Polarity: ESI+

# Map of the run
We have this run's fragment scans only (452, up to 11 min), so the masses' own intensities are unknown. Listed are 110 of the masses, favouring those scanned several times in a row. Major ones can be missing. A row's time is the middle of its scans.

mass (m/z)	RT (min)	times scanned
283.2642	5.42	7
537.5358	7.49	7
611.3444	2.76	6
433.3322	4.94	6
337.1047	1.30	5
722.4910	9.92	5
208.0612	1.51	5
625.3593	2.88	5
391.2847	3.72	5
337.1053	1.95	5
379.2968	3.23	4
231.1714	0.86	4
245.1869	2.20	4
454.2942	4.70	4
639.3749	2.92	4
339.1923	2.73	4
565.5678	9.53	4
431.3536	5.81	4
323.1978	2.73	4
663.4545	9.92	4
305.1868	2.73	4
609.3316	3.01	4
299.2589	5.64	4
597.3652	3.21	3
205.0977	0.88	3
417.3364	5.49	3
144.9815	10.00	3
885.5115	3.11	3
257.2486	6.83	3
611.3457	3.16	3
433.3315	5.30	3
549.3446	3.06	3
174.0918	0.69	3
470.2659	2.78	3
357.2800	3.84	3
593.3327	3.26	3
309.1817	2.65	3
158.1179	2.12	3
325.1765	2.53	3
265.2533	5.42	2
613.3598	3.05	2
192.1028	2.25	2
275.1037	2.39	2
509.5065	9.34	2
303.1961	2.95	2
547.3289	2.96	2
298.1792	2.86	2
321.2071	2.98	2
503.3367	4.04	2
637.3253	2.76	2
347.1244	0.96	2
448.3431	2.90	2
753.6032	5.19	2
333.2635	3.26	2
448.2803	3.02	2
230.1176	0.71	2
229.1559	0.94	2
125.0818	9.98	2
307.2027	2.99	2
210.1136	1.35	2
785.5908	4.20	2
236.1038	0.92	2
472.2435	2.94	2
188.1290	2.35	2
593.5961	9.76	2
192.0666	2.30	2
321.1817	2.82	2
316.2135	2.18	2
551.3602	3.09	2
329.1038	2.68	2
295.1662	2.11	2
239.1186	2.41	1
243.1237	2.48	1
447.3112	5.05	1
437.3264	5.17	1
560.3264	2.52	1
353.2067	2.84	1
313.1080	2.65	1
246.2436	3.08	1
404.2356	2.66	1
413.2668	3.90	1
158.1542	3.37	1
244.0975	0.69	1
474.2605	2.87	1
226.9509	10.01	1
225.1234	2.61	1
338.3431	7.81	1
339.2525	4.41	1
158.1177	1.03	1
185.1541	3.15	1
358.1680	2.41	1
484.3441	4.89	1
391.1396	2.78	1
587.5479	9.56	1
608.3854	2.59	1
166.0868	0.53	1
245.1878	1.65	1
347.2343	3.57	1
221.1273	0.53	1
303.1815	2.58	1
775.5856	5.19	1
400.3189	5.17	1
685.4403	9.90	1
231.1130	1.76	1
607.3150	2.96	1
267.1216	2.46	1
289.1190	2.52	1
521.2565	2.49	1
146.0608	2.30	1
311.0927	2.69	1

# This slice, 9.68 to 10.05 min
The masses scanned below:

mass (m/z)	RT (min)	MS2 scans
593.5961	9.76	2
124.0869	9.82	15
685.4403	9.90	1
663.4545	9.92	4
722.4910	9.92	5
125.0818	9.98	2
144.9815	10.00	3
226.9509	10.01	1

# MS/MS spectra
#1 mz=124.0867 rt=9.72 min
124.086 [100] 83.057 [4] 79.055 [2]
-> Ion formula C6H10N3+; adduct and structure open. A better scan would help confirm this.

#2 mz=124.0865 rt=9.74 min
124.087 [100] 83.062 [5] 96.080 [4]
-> Ion formula probably C6H10N3+. A better scan would help confirm this.

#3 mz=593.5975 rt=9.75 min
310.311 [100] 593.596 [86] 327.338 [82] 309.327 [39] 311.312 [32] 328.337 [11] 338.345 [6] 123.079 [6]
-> [M+H]+ of C38H76N2O2; a weak lead is CCCCCCCCCCCCCCCCCC(=O)NCCNC(=O)CCCCCCCCCCCCCCCCC or something close to it. Likely class: Fatty Acyls. A better scan would help confirm this.
Fragment ions: 309.327 C20H41N2+; 310.311 C20H40NO+; 327.338 C20H43N2O+; 593.596 precursor

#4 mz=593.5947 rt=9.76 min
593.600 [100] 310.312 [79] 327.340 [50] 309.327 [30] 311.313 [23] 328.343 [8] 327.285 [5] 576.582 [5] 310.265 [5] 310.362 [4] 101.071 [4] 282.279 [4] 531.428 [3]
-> [M+H]+ of C38H76N2O2; a weak lead is CCCCCCCCCCCCCCCCCC(=O)NCCNC(=O)CCCCCCCCCCCCCCCCC or something close to it. Likely class: Fatty Acyls. A better scan would help confirm this.
Fragment ions: 101.071 C4H9N2O+; 282.279 C18H36NO+; 309.327 C20H41N2+; 310.312 C20H40NO+; 593.600 precursor

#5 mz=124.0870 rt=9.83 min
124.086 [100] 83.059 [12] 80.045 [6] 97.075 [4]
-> Ion formula probably C6H10N3+. A better scan would help confirm this.

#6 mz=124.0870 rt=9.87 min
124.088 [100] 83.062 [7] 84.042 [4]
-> Ion formula C6H10N3+; adduct and structure open. A better scan would help confirm this.

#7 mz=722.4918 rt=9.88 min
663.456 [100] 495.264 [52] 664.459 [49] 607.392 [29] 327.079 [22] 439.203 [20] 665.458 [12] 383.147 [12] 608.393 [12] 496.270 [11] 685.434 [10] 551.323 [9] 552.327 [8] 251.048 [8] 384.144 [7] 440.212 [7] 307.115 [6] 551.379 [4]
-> Ion formula probably C44H69NO5P+.
Fragment ions: 439.203 C26H32O4P+; 495.264 C30H40O4P+; 552.327 C33H47NO4P+ (loss of C11H22O); 607.392 C38H56O4P+ (loss of C6H13NO); 663.456 C42H64O4P+ (loss of C2H5NO)

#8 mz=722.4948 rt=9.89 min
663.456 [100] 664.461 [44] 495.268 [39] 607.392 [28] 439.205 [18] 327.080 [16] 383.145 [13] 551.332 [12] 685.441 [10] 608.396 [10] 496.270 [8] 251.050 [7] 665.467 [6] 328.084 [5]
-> Ion formula probably C44H69NO5P+.
Fragment ions: 439.205 C26H32O4P+; 495.268 C30H40O4P+; 607.392 C38H56O4P+ (loss of C6H13NO); 663.456 C42H64O4P+ (loss of C2H5NO)

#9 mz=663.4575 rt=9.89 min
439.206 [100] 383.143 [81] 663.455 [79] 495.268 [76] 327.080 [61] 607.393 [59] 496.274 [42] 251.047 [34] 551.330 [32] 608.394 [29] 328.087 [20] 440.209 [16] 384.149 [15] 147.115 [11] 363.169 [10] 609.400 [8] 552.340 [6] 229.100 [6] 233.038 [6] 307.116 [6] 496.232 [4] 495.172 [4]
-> Likely Tris(2,4-di-tert-butylphenyl)phosphate, CC(C)(C)c1ccc(OP(=O)(Oc2ccc(C(C)(C)C)cc2C(C)(C)C)Oc2ccc(C(C)(C)C)cc2C(C)(C)C)c(C(C)(C)C)c1 (C42H63O4P, [M+H]+).

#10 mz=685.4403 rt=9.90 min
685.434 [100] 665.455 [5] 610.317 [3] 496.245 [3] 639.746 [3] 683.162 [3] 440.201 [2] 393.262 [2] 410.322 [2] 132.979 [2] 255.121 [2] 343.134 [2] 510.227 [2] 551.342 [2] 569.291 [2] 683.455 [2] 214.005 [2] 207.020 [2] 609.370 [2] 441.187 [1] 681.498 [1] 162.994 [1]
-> Appears at about the same time as scan 9, and together they fit one molecule, C42H63O4P, as [M+H]+ there and [M+Na]+ here. So this ion is probably C42H63NaO4P+.

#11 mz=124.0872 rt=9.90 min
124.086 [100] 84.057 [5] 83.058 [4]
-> Ion formula C6H10N3+; adduct and structure open. A better scan would help confirm this.

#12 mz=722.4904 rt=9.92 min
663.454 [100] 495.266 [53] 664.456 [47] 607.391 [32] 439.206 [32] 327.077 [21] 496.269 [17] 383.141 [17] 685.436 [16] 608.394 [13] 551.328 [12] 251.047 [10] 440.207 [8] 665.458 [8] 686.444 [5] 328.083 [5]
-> Ion formula probably C44H69NO5P+.
Fragment ions: 327.077 C18H16O4P+; 495.266 C30H40O4P+; 551.328 C34H48O4P+ (loss of C10H21NO); 607.391 C38H56O4P+ (loss of C6H13NO); 663.454 C42H64O4P+ (loss of C2H5NO)

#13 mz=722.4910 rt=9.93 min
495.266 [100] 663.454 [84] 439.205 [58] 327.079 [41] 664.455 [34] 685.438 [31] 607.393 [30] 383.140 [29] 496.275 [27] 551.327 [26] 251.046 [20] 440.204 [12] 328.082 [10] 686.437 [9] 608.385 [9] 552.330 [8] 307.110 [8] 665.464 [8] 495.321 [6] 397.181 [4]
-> Ion formula probably C44H69NO5P+.
Fragment ions: 251.046 C12H12O4P+; 439.205 C26H32O4P+; 495.266 C30H40O4P+; 495.321 C28H48O5P+; 496.275 C30H41O4P+•; 551.327 C34H48O4P+ (loss of C10H21NO); 608.385 C37H55NO4P+ (loss of C7H14O); 663.454 C42H64O4P+ (loss of C2H5NO)

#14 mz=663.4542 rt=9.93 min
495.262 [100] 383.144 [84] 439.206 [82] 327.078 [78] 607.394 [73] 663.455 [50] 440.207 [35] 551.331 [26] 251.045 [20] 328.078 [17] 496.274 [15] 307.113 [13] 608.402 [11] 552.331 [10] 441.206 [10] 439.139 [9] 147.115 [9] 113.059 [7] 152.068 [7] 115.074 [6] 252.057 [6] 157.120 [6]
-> No formula scored well. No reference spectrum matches.

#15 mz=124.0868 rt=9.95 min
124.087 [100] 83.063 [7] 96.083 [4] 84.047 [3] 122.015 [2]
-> Ion formula C6H10N3+; adduct and structure open.

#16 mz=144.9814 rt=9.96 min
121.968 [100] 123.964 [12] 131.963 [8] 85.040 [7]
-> Reads as inorganic or metal-containing ion.

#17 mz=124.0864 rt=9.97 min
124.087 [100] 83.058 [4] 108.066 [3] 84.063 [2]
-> Ion formula C6H10N3+; adduct and structure open. A better scan would help confirm this.

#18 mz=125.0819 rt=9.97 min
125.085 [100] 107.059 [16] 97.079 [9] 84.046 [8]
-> Ion formula probably C5H9N4+. A better scan would help confirm this.

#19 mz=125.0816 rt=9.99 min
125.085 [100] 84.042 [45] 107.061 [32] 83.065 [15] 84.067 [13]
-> Ion formula C5H9N4+; adduct and structure open. A better scan would help confirm this.

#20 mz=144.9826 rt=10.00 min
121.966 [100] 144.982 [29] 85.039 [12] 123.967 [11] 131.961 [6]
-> Reads as inorganic or metal-containing ion.

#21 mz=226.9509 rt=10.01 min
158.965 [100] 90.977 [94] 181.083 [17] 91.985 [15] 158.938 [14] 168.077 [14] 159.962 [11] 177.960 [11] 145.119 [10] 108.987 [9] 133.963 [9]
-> Reads as salt cluster ion. A better scan would help confirm this.

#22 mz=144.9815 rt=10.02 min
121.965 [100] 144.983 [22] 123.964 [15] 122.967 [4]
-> Ion C2H7ClO3P+, likely [M+H]+ of C2H6ClO3P; structure open. Some main peaks are unassigned, so the spectrum may be mixed.

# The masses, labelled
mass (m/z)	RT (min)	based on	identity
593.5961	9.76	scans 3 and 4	tentatively CCCCCCCCCCCCCCCCCC(=O)NCCNC(=O)CCCCCCCCCCCCCCCCC or an isomer, C38H76N2O2 [M+H]+, usually a lab contaminant
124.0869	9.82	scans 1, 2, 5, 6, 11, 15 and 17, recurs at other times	probably C6H10N3+ (perhaps background, or a peak's tail)
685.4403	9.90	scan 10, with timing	probably [M+Na]+ of the molecule that gives 663.4545 (likely Tris(2,4-di-tert-butylphenyl)phosphate), usually a lab contaminant
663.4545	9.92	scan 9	likely Tris(2,4-di-tert-butylphenyl)phosphate, C42H63O4P [M+H]+, usually a lab contaminant
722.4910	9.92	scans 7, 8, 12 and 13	tentatively C44H69NO5P+
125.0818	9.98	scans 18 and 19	tentatively C5H9N4+
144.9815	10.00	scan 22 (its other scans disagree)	probably C2H6ClO3P [M+H]+ (the spectrum may be mixed)
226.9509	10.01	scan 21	probably a salt cluster ion

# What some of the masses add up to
- At 9.92 min, 2 masses probably come from one molecule, likely Tris(2,4-di-tert-butylphenyl)phosphate (C42H63O4P), usually a lab contaminant: 663.4545 [M+H]+ and 685.4403 [M+Na]+.